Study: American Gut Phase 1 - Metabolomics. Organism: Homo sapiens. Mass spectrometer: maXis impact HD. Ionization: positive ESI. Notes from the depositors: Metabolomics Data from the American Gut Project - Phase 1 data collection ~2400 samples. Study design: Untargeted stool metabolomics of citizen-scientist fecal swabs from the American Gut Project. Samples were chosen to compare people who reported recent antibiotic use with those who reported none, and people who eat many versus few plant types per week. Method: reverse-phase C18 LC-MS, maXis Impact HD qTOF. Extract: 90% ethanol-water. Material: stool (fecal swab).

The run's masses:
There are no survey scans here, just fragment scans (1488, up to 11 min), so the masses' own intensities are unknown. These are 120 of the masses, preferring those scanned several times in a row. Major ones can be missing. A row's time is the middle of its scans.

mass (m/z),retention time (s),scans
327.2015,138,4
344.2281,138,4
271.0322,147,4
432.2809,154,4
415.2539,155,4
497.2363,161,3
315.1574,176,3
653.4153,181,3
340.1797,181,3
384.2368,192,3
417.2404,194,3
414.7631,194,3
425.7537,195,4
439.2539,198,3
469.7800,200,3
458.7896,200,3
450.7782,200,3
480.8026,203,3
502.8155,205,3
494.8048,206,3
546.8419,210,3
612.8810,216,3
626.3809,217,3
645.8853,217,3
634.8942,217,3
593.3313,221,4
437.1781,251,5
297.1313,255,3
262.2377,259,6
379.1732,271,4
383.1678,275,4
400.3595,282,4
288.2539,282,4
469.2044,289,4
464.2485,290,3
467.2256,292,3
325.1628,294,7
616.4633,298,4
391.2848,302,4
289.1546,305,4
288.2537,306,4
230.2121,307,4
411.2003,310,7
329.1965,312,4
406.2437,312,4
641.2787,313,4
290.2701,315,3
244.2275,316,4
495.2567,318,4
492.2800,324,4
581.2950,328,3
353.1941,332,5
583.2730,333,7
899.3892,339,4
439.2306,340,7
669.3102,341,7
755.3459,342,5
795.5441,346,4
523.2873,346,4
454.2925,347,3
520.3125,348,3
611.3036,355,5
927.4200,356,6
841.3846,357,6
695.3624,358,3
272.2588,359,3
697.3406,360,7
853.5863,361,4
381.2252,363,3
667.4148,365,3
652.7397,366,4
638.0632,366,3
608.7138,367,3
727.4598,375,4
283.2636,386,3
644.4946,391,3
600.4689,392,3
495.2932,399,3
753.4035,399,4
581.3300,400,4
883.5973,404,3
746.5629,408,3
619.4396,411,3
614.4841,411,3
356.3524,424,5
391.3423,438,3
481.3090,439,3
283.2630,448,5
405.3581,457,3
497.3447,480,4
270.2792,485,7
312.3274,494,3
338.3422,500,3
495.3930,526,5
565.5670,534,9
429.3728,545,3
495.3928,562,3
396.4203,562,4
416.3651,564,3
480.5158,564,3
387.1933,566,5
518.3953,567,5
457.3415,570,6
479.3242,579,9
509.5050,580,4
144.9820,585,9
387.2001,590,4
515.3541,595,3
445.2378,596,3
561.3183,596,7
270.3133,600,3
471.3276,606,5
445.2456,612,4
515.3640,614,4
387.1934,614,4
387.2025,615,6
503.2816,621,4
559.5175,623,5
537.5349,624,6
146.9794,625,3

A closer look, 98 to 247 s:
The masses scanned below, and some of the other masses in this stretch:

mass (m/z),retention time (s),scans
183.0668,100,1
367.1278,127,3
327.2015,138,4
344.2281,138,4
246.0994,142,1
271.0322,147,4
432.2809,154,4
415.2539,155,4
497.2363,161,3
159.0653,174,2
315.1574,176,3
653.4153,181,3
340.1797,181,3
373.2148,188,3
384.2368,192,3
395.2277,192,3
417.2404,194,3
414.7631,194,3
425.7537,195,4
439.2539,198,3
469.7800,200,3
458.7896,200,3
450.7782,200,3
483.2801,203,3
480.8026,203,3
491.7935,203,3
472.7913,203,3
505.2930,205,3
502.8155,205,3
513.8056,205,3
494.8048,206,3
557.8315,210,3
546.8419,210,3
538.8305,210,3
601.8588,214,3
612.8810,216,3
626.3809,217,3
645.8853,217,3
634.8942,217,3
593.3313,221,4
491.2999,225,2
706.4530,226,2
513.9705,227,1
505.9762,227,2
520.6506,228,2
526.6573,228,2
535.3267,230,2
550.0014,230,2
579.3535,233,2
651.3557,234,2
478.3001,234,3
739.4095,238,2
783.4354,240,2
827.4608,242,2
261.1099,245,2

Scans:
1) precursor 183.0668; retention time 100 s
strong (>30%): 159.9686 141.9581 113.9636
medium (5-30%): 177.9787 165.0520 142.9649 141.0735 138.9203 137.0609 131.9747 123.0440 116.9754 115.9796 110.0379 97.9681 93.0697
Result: Losses from the precursor: CH2O2 to 137.0609. Low-mass fragments fit 123.0440 C7H7O2+, 93.0697 C7H9+.

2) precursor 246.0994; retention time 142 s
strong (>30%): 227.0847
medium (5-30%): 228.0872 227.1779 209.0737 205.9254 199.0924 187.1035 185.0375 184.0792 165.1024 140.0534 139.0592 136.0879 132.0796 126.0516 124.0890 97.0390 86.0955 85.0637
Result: Low-mass fragments fit 97.0390 C4H5N2O+, 86.0955 C5H12N+. Commonly read as 86.0955 (leucine or isoleucine immonium), though other structures fit.

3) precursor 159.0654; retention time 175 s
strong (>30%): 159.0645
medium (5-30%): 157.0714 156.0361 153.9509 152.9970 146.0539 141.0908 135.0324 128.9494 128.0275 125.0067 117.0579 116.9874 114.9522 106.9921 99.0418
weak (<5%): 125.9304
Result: Composition C7H11O4+; not identified further. This scan alone may not settle the call.

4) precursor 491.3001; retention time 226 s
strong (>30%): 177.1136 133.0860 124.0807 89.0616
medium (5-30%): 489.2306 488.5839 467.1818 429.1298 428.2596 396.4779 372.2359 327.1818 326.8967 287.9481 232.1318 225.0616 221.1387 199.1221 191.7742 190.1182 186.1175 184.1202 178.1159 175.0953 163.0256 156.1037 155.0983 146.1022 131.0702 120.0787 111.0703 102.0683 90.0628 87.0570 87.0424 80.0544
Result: Ion formula probably C28H43O7+. This ion alone may not settle the call. Some main peaks are unassigned, so the spectrum may be mixed.

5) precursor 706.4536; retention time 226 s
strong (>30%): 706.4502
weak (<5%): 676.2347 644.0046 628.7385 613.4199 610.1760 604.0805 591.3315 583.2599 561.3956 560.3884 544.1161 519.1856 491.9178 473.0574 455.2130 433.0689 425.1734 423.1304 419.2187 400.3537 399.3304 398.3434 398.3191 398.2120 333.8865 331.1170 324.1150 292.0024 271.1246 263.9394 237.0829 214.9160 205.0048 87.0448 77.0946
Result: Ion formula probably C39H64NO10+.

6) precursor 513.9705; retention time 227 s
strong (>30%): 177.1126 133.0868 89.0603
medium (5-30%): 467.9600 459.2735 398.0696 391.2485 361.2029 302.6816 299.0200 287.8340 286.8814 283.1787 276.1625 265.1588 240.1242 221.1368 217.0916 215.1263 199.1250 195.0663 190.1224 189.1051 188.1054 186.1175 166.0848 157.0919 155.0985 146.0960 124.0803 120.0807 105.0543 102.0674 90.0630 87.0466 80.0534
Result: Low-mass fragments fit 146.0960 C10H12N+, 120.0807 C8H10N+, 105.0543 C4H9O3+, 89.0603 C4H9O2+. Commonly read as 89.0603 (polyethylene glycol unit), though other structures fit.

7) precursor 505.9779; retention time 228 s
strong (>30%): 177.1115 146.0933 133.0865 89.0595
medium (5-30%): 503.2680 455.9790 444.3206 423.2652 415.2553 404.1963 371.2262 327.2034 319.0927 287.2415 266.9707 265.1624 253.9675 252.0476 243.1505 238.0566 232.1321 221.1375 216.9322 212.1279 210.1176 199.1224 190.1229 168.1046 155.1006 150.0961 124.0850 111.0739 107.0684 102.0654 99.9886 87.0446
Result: Low-mass fragments fit 102.0654 C3H8N3O+, 89.0595 C4H9O2+, 87.0446 C4H7O2+. Commonly read as 89.0595 (polyethylene glycol unit), though other structures fit.

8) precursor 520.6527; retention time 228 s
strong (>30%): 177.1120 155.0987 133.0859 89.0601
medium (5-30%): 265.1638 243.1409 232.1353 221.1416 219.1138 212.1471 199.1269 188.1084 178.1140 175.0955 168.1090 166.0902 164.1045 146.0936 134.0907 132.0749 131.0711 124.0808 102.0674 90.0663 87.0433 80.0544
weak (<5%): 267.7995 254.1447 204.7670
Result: Low-mass fragments fit 89.0601 C4H9O2+, 87.0433 C4H7O2+. Commonly read as 89.0601 (polyethylene glycol unit), though other structures fit.

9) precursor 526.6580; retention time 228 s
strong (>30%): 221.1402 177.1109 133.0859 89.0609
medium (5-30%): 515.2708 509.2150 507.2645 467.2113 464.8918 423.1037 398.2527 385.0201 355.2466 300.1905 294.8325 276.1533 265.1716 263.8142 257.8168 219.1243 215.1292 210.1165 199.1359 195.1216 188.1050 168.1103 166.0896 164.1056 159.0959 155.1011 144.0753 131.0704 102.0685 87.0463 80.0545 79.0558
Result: Low-mass fragments fit 131.0704 C6H11O3+.

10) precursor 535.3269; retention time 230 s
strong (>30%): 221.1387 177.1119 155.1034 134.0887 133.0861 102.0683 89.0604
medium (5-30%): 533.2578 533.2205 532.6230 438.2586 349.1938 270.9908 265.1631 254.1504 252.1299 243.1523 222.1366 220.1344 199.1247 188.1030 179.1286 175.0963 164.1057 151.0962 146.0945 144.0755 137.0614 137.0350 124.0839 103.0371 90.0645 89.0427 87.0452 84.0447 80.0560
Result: Ion formula probably C30H47O8+. This scan alone may not settle the call. Confidence 0.75.

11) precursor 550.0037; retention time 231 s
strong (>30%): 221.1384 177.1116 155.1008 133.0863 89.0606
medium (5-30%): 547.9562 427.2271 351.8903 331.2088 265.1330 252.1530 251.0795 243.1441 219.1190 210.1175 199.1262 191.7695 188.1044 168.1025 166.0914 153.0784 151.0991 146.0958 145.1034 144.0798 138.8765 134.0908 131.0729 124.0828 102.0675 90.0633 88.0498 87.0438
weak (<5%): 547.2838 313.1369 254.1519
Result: Low-mass fragments fit 168.1025 C9H14NO2+, 146.0958 C10H12N+, 144.0798 C10H10N+, 87.0438 C4H7O2+.

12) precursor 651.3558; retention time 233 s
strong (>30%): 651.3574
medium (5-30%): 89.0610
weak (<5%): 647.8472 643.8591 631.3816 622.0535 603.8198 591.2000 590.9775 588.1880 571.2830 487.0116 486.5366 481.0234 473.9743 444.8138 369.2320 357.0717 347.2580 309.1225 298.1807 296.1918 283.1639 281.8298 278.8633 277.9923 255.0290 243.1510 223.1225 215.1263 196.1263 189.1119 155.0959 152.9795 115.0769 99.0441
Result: Composition C29H56NaO14+; not identified further. This ion alone may not settle the call.

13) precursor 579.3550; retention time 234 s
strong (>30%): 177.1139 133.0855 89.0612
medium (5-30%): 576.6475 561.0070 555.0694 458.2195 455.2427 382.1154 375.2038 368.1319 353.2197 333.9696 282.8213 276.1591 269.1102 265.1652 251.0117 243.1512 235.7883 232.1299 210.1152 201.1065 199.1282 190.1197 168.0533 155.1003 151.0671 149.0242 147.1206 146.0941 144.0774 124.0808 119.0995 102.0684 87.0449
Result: Ion formula probably C32H51O9+. This scan alone may not settle the call.

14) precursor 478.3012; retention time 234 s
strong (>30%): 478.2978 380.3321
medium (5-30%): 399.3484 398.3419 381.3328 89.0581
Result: Losses from the precursor: SO3 to 398.3419. Ion formula probably C27H44NO4S+. This scan alone may not settle the call. Confidence 0.78.

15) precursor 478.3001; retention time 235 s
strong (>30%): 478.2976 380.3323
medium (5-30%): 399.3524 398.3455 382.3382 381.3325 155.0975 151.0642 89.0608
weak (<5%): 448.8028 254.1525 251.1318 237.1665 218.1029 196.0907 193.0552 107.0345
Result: Ion formula probably C27H44NO4S+. Confidence 0.63. Likely class: Steroids and steroid derivatives.

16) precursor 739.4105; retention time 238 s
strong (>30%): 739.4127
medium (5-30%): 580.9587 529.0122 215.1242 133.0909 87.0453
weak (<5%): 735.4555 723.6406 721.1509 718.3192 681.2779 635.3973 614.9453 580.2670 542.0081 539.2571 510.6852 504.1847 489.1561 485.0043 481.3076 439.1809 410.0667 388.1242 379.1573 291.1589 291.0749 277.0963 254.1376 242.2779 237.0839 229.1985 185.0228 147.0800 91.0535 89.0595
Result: Composition C33H64NaO16+; not identified further. This ion alone may not settle the call.

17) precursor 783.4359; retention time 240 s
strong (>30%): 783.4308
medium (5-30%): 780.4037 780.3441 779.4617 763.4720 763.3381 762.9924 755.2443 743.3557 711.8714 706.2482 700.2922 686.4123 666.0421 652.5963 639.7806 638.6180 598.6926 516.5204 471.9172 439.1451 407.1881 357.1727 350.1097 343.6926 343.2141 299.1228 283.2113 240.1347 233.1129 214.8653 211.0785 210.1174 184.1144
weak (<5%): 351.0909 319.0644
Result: Composition C35H68NaO17+; not identified further. This ion alone may not settle the call.

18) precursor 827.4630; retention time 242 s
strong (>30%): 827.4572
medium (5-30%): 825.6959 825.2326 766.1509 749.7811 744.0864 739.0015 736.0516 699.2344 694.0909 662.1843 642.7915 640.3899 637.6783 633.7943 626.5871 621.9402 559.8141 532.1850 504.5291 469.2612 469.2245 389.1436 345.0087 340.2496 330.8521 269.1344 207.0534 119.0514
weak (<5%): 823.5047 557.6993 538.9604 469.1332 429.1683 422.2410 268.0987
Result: Composition C37H72NaO18+; not identified further. This ion alone may not settle the call.

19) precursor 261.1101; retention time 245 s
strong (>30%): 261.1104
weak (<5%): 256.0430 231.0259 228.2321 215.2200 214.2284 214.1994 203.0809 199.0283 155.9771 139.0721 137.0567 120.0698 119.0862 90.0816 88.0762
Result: Composition C13H18NaO4+; not identified further. This ion alone may not settle the call.

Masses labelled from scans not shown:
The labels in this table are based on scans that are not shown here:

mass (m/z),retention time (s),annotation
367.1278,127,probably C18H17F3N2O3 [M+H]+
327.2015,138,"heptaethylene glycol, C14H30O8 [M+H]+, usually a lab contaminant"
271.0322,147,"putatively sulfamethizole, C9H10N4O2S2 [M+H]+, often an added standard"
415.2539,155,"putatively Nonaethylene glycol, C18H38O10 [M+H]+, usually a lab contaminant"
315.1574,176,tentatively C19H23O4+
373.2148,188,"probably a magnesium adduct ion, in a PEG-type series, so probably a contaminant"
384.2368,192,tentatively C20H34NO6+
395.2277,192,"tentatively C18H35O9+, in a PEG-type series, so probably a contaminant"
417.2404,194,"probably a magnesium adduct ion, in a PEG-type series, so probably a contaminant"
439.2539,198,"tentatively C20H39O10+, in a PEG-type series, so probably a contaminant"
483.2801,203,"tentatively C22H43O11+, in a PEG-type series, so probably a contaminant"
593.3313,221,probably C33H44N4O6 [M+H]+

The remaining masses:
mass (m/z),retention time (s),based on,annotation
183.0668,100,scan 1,unknown
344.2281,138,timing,"probably [M+NH4]+ of the molecule that gives 327.2015 (heptaethylene glycol), usually a lab contaminant"
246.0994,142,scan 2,unknown
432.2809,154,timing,"probably [M+NH4]+ of the molecule that gives 415.2539 (putatively Nonaethylene glycol), usually a lab contaminant"
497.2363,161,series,"probably an ethoxylated polymer, in a series 44.026 Da apart in neutral mass"
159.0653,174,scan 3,probably C7H11O4+
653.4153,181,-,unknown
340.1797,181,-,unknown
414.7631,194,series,"probably an ethoxylated polymer, in a series 44.026 Da apart in neutral mass"
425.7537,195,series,"probably an ethoxylated polymer, in a series 44.026 Da apart in neutral mass"
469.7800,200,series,"probably an ethoxylated polymer, in a series 44.026 Da apart in neutral mass"
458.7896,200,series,"probably an ethoxylated polymer, in a series 44.026 Da apart in neutral mass"
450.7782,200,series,"probably an ethoxylated polymer, in a series 44.026 Da apart in neutral mass"
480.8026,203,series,"probably an ethoxylated polymer, in a series 44.026 Da apart in neutral mass"
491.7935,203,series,"probably an ethoxylated polymer, in a series 44.026 Da apart in neutral mass"
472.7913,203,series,"probably an ethoxylated polymer, in a series 44.026 Da apart in neutral mass"
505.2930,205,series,"probably an ethoxylated polymer, in a series 44.026 Da apart in neutral mass"
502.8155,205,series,"probably an ethoxylated polymer, in a series 44.026 Da apart in neutral mass"
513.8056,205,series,"probably an ethoxylated polymer, in a series 44.026 Da apart in neutral mass"
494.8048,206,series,"probably an ethoxylated polymer, in a series 44.026 Da apart in neutral mass"
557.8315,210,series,"probably an ethoxylated polymer, in a series 44.026 Da apart in neutral mass"
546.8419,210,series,"probably an ethoxylated polymer, in a series 44.026 Da apart in neutral mass"
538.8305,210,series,"probably an ethoxylated polymer, in a series 44.026 Da apart in neutral mass"
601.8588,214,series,"probably an ethoxylated polymer, in a series 44.026 Da apart in neutral mass"
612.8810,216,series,"probably an ethoxylated polymer, in a series 44.026 Da apart in neutral mass"
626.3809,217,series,"probably an ethoxylated polymer, in a series 44.026 Da apart in neutral mass"
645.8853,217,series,"probably an ethoxylated polymer, in a series 44.026 Da apart in neutral mass"
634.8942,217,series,"probably an ethoxylated polymer, in a series 44.026 Da apart in neutral mass"
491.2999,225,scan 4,"tentatively C28H43O7+ (the spectrum may be mixed), in a PEG-type series, so probably a contaminant"
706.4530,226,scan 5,tentatively C39H64NO10+
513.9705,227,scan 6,unknown
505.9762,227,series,"probably an ethoxylated polymer, in a series 44.026 Da apart in neutral mass"
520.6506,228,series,"probably an ethoxylated polymer, in a series 44.026 Da apart in neutral mass"
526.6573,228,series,"probably an ethoxylated polymer, in a series 44.026 Da apart in neutral mass"
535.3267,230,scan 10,"tentatively C30H47O8+, in a PEG-type series, so probably a contaminant"
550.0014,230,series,"probably an ethoxylated polymer, in a series 44.026 Da apart in neutral mass"
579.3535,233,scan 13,"tentatively C32H51O9+, in a PEG-type series, so probably a contaminant"
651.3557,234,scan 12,"probably C29H56NaO14+, in a PEG-type series, so probably a contaminant"
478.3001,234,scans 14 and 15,tentatively C27H44NO4S+
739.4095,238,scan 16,"probably C33H64NaO16+, in a PEG-type series, so probably a contaminant"
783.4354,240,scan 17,"probably C35H68NaO17+, in a PEG-type series, so probably a contaminant"
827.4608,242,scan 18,"probably C37H72NaO18+, in a PEG-type series, so probably a contaminant"
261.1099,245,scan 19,probably C13H18NaO4+

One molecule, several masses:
- At 138 s, 2 masses probably come from one molecule, heptaethylene glycol (C14H30O8), usually a lab contaminant: 327.2015 [M+H]+ and 344.2281 [M+NH4]+.
- At 155 s, 2 masses probably come from one molecule, putatively Nonaethylene glycol (C18H38O10), usually a lab contaminant: 415.2539 [M+H]+ and 432.2809 [M+NH4]+.